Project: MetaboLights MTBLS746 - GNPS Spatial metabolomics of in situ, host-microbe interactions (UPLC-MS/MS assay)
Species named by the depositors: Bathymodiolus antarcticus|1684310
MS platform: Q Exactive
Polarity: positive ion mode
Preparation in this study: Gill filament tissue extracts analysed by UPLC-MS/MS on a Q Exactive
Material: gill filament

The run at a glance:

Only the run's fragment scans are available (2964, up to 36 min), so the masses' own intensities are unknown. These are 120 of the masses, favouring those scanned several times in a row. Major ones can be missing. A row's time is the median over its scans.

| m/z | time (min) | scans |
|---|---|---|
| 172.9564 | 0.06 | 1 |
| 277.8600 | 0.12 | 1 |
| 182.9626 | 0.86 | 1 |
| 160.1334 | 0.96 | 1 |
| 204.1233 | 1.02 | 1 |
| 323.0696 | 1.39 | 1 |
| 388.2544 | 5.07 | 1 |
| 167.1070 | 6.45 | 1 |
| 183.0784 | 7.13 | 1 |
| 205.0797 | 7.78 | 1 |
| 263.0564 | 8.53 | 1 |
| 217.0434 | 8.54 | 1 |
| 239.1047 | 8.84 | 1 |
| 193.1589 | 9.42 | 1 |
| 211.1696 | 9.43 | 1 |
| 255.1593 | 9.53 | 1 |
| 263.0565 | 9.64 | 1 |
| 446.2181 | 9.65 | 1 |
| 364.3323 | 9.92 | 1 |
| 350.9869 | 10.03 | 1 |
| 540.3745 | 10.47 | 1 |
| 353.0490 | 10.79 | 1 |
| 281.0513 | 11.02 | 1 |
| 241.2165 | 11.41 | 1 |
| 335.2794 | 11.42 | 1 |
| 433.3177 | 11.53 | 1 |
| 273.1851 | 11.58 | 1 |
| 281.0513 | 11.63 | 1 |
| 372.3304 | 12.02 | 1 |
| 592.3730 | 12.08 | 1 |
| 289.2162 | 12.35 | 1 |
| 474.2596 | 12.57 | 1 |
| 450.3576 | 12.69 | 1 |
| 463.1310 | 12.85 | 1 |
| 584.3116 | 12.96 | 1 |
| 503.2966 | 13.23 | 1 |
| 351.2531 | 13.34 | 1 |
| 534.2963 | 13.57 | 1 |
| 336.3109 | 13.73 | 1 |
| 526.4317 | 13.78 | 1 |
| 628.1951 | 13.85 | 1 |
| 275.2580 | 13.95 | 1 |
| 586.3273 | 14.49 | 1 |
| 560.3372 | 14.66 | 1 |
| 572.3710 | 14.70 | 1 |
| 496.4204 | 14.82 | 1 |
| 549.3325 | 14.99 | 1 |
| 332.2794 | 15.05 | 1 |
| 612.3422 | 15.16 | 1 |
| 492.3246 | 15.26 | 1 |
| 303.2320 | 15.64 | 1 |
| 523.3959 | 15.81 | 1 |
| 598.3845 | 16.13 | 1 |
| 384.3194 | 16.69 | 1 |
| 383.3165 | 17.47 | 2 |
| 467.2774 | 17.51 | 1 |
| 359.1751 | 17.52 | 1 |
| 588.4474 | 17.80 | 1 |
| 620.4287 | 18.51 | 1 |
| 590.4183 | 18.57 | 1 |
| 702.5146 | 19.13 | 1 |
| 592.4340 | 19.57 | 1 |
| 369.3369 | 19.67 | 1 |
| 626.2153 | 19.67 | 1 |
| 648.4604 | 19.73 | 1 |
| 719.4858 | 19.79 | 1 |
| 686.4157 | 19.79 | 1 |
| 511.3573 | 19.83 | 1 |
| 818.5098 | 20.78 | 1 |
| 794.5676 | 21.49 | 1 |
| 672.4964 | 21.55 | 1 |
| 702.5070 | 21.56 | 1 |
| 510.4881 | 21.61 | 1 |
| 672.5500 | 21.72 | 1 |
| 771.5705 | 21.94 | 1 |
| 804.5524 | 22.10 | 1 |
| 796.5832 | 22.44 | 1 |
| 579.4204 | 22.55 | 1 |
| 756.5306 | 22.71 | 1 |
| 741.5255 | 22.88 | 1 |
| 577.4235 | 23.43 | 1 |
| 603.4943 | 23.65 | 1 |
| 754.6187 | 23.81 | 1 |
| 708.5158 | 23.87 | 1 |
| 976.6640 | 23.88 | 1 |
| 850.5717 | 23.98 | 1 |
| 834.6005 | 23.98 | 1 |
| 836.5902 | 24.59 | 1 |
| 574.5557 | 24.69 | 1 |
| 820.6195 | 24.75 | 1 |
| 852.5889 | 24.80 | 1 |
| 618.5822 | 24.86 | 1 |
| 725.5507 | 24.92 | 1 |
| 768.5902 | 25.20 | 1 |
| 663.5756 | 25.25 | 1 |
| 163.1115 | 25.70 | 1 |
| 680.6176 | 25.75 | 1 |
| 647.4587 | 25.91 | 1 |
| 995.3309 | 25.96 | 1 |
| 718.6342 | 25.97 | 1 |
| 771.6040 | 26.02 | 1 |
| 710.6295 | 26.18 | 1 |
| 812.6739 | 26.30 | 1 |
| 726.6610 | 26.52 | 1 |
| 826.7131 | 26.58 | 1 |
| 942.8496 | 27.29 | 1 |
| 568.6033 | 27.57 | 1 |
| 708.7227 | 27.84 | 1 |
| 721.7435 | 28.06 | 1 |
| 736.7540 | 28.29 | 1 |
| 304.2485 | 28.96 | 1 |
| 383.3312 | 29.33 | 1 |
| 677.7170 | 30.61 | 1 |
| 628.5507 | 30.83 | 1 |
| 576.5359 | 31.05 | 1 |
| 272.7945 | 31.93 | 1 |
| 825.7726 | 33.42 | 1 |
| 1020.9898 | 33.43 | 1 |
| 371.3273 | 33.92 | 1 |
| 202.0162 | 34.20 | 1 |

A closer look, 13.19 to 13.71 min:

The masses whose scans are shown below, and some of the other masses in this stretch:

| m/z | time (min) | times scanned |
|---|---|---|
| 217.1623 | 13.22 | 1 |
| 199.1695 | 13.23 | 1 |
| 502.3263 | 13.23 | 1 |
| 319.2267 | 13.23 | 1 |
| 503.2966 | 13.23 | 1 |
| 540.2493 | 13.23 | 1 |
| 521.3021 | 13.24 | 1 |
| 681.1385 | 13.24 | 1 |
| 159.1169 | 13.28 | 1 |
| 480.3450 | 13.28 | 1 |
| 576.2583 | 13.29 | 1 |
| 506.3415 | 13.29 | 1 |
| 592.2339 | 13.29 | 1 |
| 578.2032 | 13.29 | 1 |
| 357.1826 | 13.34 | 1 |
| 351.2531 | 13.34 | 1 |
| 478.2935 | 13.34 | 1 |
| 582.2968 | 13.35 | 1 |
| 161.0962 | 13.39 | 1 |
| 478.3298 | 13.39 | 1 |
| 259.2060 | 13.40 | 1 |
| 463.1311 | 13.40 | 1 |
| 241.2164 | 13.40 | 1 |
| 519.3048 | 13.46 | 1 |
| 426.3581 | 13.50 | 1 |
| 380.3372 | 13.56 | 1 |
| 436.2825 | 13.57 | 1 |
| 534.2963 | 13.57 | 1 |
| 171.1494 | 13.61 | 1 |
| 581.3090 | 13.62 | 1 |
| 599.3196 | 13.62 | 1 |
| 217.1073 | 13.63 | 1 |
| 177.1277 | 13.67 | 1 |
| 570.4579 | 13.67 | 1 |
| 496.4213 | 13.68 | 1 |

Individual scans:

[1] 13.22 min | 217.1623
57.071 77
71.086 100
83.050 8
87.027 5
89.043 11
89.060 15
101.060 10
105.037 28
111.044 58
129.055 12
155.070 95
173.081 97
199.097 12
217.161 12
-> Fragments with one fitting formula: 71.086 C5H11+.

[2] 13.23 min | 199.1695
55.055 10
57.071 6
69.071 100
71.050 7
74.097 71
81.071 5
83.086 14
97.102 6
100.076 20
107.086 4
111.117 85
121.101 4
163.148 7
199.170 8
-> C12H23O2+; most likely C12H22O2 as [M+H]+. No structure assigned.
Peak formulas, by exact mass: 55.055 C4H7+ loss of C8H16O2; 57.071 C4H9+ loss of C8H14O2; 69.071 C5H9+ loss of C7H14O2; 71.050 C4H7O+ loss of C8H16O; 81.071 C6H9+ loss of C6H14O2; 83.086 C6H11+ loss of C6H12O2; 97.102 C7H13+ loss of C5H10O2; 107.086 C8H11+; 111.117 C8H15+ loss of C4H8O2; 121.101 C9H13+; 163.148 C12H19+ loss of 2 H2O; 199.170 precursor

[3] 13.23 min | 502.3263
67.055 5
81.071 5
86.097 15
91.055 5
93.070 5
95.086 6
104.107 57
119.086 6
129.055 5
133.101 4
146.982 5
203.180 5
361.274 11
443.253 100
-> Composition C24H50NNaO6P+; not identified further.

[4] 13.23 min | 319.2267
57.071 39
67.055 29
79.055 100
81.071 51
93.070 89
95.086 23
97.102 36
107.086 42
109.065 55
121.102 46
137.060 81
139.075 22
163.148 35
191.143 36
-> Composition C20H31O3+; not identified further.
Peak formulas, by exact mass: 57.071 C4H9+; 67.055 C5H7+; 79.055 C6H7+; 81.071 C6H9+; 93.070 C7H9+; 95.086 C7H11+; 97.102 C7H13+; 107.086 C8H11+; 109.065 C7H9O+; 121.102 C9H13+ loss of C11H18O3; 137.060 C8H9O2+ loss of C12H22O; 139.075 C8H11O2+ loss of C12H20O; 163.148 C12H19+ loss of C8H12O3; 191.143 C13H19O+ loss of C7H12O2
Candidates for C20H32O4 [M+H-H2O]+, with the chance of each: 6-[2-oxo-5-(3-oxonon-1-enyl)cyclopentyl]hexanoic acid, CCCCCCC(=O)C=CC1CCC(=O)C1CCCCCC(=O)O (0.14); 11-deoxy Prostaglandin E2, CCCCCC(O)C=CC1CCC(=O)C1CC=CCCCC(=O)O (0.12); CCCCCCC=CC1C(=O)C=CC1C(O)CCCCCC(=O)O (0.05); something else (0.69)

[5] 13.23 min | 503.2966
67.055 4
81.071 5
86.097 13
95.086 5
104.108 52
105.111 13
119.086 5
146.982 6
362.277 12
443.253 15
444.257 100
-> Fragments with one fitting formula: 104.108 C5H14NO+, 86.097 C5H12N+.

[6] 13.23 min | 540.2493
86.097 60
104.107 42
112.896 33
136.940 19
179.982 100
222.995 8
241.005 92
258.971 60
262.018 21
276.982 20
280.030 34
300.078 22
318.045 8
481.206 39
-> Fragments with one fitting formula: 104.107 C5H14NO+, 86.097 C5H12N+.

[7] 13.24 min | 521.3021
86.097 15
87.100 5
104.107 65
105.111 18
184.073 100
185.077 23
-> Fragments with one fitting formula: 104.107 C5H14NO+, 86.097 C5H12N+.

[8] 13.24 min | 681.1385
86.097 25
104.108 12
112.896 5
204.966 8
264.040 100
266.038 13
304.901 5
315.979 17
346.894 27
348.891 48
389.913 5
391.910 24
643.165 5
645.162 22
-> Fragments with one fitting formula: 104.108 C5H14NO+, 86.097 C5H12N+.

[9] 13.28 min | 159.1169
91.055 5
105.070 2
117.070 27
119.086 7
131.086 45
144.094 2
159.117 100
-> Composition C12H15+; not identified further.
Peak formulas, by exact mass: 91.055 C7H7+ loss of C5H8; 105.070 C8H9+ loss of C4H6; 117.070 C9H9+ loss of C3H6; 119.086 C9H11+ loss of C3H4; 131.086 C10H11+ loss of C2H4; 159.117 precursor

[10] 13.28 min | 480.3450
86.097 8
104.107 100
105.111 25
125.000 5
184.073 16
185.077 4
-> Composition C24H51NO6P+; not identified further.
Peak formulas, by exact mass: 86.097 C5H12N+; 104.107 C5H14NO+; 125.000 C2H6O4P+; 184.073 C5H15NO4P+

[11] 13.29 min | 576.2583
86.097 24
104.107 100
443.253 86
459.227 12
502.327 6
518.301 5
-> Fragments with one fitting formula: 104.107 C5H14NO+, 86.097 C5H12N+. Tentative formulas, best first: C26H43NO11P+ 0.21.

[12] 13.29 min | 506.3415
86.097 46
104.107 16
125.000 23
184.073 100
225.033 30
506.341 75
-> Fragments with one fitting formula: 104.107 C5H14NO+, 86.097 C5H12N+.

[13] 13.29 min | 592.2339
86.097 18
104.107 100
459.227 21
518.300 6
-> Precursor ion composition C26H43NO10PS+; no structure assigned.
Peak formulas, by exact mass: 86.097 C5H12N+; 104.107 C5H14NO+

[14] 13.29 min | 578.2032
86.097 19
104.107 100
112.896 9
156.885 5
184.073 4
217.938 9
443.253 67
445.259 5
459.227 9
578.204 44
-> Fragments with one fitting formula: 104.107 C5H14NO+, 86.097 C5H12N+. Tentative formulas, best first: C26H37NNaO10S+ 0.08.

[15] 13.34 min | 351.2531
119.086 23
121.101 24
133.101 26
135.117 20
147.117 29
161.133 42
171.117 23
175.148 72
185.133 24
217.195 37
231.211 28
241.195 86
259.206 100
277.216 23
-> Composition C21H35O4+; not identified further.
Peak formulas, by exact mass: 119.086 C9H11+; 121.101 C9H13+; 133.101 C10H13+; 135.117 C10H15+; 147.117 C11H15+; 161.133 C12H17+ loss of C9H18O4; 171.117 C13H15+; 175.148 C13H19+ loss of C8H16O4; 185.133 C14H17+; 217.195 C16H25+ loss of C5H10O4; 231.211 C17H27+ loss of C4H8O4; 241.195 C18H25+

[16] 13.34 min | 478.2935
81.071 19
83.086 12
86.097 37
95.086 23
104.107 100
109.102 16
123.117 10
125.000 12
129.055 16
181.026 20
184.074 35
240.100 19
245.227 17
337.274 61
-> Composition C23H45NO7P+; not identified further.
Peak formulas, by exact mass: 81.071 C6H9+; 83.086 C6H11+; 86.097 C5H12N+; 95.086 C7H11+; 104.107 C5H14NO+; 109.102 C8H13+; 123.117 C9H15+; 125.000 C2H6O4P+; 129.055 C6H9O3+; 181.026 C5H10O5P+; 184.074 C5H15NO4P+; 240.100 C8H19NO5P+; 245.227 C18H29+

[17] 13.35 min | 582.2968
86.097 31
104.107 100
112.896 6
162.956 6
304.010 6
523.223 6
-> Fragments with one fitting formula: 104.107 C5H14NO+, 86.097 C5H12N+. Tentative formulas, best first: C22H48NO16+ 0.44.

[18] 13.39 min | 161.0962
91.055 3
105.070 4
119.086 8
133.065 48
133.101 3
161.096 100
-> Composition C11H13O+; not identified further.
Peak formulas, by exact mass: 91.055 C7H7+ loss of C4H6O; 105.070 C8H9+ loss of C3H4O; 119.086 C9H11+ loss of C2H2O; 133.065 C9H9O+ loss of C2H4; 133.101 C10H13+ loss of CO; 161.096 precursor

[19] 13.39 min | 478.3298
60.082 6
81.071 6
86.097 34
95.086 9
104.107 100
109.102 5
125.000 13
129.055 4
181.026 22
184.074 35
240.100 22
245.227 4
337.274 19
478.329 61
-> C24H49NO6P+; most likely C24H48NO6P as [M+H]+. No structure assigned.
Peak formulas, by exact mass: 60.082 C3H10N+; 81.071 C6H9+; 86.097 C5H12N+; 95.086 C7H11+; 104.107 C5H14NO+; 109.102 C8H13+; 125.000 C2H6O4P+; 129.055 C6H9O3+; 181.026 C5H10O5P+; 184.074 C5H15NO4P+; 240.100 C8H19NO5P+; 245.227 C18H29+; 478.329 precursor

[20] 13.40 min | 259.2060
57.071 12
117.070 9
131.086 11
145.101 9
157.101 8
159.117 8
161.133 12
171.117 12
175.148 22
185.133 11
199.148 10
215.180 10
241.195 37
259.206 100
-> Composition C18H27O+; not identified further.
Peak formulas, by exact mass: 57.071 C4H9+; 117.070 C9H9+ loss of C9H18O; 131.086 C10H11+ loss of C8H16O; 145.101 C11H13+ loss of C7H14O; 157.101 C12H13+ loss of C6H14O; 159.117 C12H15+ loss of C6H12O; 161.133 C12H17+ loss of C6H10O; 171.117 C13H15+ loss of C5H12O; 175.148 C13H19+ loss of C5H8O; 185.133 C14H17+ loss of C4H10O; 199.148 C15H19+ loss of C3H8O; 215.180 C16H23+ loss of C2H4O; 241.195 C18H25+ loss of H2O; 259.206 precursor

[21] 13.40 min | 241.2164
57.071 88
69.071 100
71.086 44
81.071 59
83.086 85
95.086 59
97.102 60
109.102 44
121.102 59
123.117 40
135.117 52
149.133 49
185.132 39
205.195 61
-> Composition C15H29O2+; not identified further.
Peak formulas, by exact mass: 57.071 C4H9+ loss of C11H20O2; 69.071 C5H9+ loss of C10H20O2; 71.086 C5H11+ loss of C10H18O2; 81.071 C6H9+ loss of C9H20O2; 83.086 C6H11+ loss of C9H18O2; 95.086 C7H11+ loss of C8H18O2; 97.102 C7H13+ loss of C8H16O2; 109.102 C8H13+ loss of C7H16O2; 121.102 C9H13+; 123.117 C9H15+ loss of C6H14O2; 205.195 C15H25+ loss of 2 H2O

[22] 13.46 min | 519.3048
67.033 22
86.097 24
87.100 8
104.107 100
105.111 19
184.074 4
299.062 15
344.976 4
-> Fragments with one fitting formula: 104.107 C5H14NO+, 86.097 C5H12N+.

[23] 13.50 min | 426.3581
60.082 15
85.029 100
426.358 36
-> Composition C25H48NO4+; not identified further. Class: Fatty Acyls.
Peak formulas, by exact mass: 60.082 C3H10N+; 85.029 C4H5O2+; 426.358 precursor

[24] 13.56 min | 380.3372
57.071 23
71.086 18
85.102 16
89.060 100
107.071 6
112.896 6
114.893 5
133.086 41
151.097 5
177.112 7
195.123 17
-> [M+NH4]+ of C20H42O5; probably 3,6,9,12-Tetraoxatetracosan-1-ol, CCCCCCCCCCCCOCCOCCOCCOCCO or a near isomer.
Peak formulas, by exact mass: 57.071 C4H9+; 71.086 C5H11+; 85.102 C6H13+; 107.071 C4H11O3+; 151.097 C6H15O4+; 195.123 C8H19O5+ loss of C12H27N

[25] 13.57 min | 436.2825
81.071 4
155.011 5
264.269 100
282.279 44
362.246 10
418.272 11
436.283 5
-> A weak lead: LPE O-16:2, C21H42NO6P, [M+H]+.
Peak formulas, by exact mass: 81.071 C6H9+; 155.011 C3H8O5P+; 264.269 C18H34N+ loss of C3H9O6P; 282.279 C18H36NO+ loss of C3H7O5P; 362.246 C18H37NO4P+ loss of C3H6O2; 418.272 C21H41NO5P+ loss of H2O; 436.283 precursor

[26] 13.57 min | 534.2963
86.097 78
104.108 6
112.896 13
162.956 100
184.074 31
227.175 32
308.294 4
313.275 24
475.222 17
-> C24H50KNO7P+; most likely C24H50NO7P as [M+K]+. No structure assigned. Class: Glycerophospholipids.
Peak formulas, by exact mass: 86.097 C5H12N+; 104.108 C5H14NO+; 162.956 C2H5KO4P+; 313.275 C19H37O3+; 475.222 C21H41KO7P+ loss of C3H9N

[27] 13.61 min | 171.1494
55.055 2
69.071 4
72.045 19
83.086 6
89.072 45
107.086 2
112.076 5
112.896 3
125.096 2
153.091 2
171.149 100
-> [M+H]+ of C9H18N2O; a weak lead is 3-Cyclohexyl-1,1-dimethylurea, CN(C)C(=O)NC1CCCCC1 or something close to it.
Peak formulas, by exact mass: 55.055 C4H7+ loss of C5H12N2O; 69.071 C5H9+ loss of C4H10N2O; 72.045 C3H6NO+ loss of C6H13N; 83.086 C6H11+ loss of C3H8N2O; 89.072 C3H9N2O+ loss of C6H10; 107.086 C8H11+; 112.076 C6H10NO+ loss of C3H9N; 125.096 C8H13O+ loss of CH6N2; 171.149 precursor
Candidates for C9H18N2O [M+H]+, with the chance of each: 3-Cyclohexyl-1,1-dimethylurea, CN(C)C(=O)NC1CCCCC1 (0.32); something else (0.68)

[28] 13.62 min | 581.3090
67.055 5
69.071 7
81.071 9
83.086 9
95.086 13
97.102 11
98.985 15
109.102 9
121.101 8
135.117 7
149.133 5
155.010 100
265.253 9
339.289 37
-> A weak lead: LPI 18:1, C27H51O12P, [M+H-H2O]+.
Peak formulas, by exact mass: 67.055 C5H7+; 69.071 C5H9+; 81.071 C6H9+; 83.086 C6H11+; 95.086 C7H11+; 97.102 C7H13+; 98.985 H4O4P+; 109.102 C8H13+; 121.101 C9H13+; 135.117 C10H15+; 149.133 C11H17+; 155.010 C3H8O5P+; 265.253 C18H33O+

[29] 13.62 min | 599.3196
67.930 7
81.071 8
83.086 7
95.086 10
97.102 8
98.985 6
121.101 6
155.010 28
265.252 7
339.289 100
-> Composition C27H52O12P+; not identified further.

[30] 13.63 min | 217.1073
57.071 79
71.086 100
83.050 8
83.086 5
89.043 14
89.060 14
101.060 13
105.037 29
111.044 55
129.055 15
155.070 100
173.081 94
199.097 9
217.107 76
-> Ion formula probably C10H17O5+.
Peak formulas, by exact mass: 57.071 C4H9+ loss of C6H8O5; 71.086 C5H11+ loss of C5H6O5; 83.050 C5H7O+ loss of C5H10O4; 83.086 C6H11+ loss of C4H6O5; 89.060 C4H9O2+ loss of C6H8O3; 101.060 C5H9O2+ loss of C5H8O3; 111.044 C6H7O2+ loss of C4H10O3; 129.055 C6H9O3+ loss of C4H8O2; 155.070 C8H11O3+ loss of C2H6O2; 173.081 C8H13O4+ loss of C2H4O; 199.097 C10H15O4+ loss of H2O; 217.107 precursor

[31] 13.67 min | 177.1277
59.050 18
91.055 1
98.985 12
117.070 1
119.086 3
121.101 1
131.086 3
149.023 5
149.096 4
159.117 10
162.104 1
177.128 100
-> Composition C12H17O+; not identified further.
Peak formulas, by exact mass: 59.050 C3H7O+ loss of C9H10; 91.055 C7H7+ loss of C5H10O; 117.070 C9H9+ loss of C3H8O; 119.086 C9H11+ loss of C3H6O; 121.101 C9H13+ loss of C3H4O; 131.086 C10H11+ loss of C2H6O; 149.096 C10H13O+ loss of C2H4; 159.117 C12H15+ loss of H2O; 177.128 precursor

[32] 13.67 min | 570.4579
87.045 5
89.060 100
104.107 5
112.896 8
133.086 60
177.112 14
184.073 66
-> Fragments with one fitting formula: 133.086 C6H13O3+, 104.107 C5H14NO+, 89.060 C4H9O2+, 87.045 C4H7O2+.

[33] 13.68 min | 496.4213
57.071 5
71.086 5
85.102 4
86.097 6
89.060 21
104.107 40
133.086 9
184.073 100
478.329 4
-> Fragments with one fitting formula: 133.086 C6H13O3+, 104.107 C5H14NO+, 89.060 C4H9O2+, 86.097 C5H12N+, 71.086 C5H11+.

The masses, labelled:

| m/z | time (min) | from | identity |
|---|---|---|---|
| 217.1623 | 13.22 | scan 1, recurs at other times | unknown (perhaps background, or a peak's tail) |
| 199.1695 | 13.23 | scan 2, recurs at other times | probably C12H22O2 [M+H]+ (perhaps background, or a peak's tail) |
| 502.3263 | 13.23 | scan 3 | probably C24H50NNaO6P+ |
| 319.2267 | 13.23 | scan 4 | C20H31O3+ |
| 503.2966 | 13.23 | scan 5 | unknown |
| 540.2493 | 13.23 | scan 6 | unknown |
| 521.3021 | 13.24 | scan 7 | unknown |
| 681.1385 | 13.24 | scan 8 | unknown |
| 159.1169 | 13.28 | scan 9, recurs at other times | C12H15+ (perhaps background, or a peak's tail) |
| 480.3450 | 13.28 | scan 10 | C24H51NO6P+ |
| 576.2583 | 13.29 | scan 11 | unknown |
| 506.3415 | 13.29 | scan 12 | unknown |
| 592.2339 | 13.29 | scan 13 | C26H43NO10PS+ |
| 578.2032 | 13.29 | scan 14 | unknown |
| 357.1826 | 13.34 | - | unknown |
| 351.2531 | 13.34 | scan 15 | C21H35O4+ |
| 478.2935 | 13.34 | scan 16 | C23H45NO7P+ |
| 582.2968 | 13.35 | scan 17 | unknown |
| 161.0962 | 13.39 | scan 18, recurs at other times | C11H13O+ (perhaps background, or a peak's tail) |
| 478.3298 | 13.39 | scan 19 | probably C24H48NO6P [M+H]+ |
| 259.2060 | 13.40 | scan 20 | C18H27O+ |
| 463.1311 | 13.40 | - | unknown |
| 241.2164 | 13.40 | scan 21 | C15H29O2+ |
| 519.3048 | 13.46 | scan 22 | unknown |
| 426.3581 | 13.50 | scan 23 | C25H48NO4+ |
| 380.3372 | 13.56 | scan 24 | likely 3,6,9,12-Tetraoxatetracosan-1-ol or an isomer, C20H42O5 [M+NH4]+, usually a lab contaminant |
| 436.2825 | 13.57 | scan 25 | tentatively LPE O-16:2, C21H42NO6P [M+H]+ |
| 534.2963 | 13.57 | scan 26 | probably C24H50NO7P [M+K]+ |
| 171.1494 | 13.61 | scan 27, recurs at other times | tentatively 3-Cyclohexyl-1,1-dimethylurea or an isomer, C9H18N2O [M+H]+ (perhaps background, or a peak's tail) |
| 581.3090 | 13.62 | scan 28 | tentatively LPI 18:1, C27H51O12P [M+H-H2O]+ |
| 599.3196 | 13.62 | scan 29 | probably C27H52O12P+ |
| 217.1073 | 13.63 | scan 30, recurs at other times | tentatively C10H17O5+ (perhaps background, or a peak's tail) |
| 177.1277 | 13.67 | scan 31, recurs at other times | C12H17O+ (perhaps background, or a peak's tail) |
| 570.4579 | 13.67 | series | likely a PEG-type polymer or detergent, one of a series 44.026 Da apart in neutral mass |
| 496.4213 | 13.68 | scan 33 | unknown |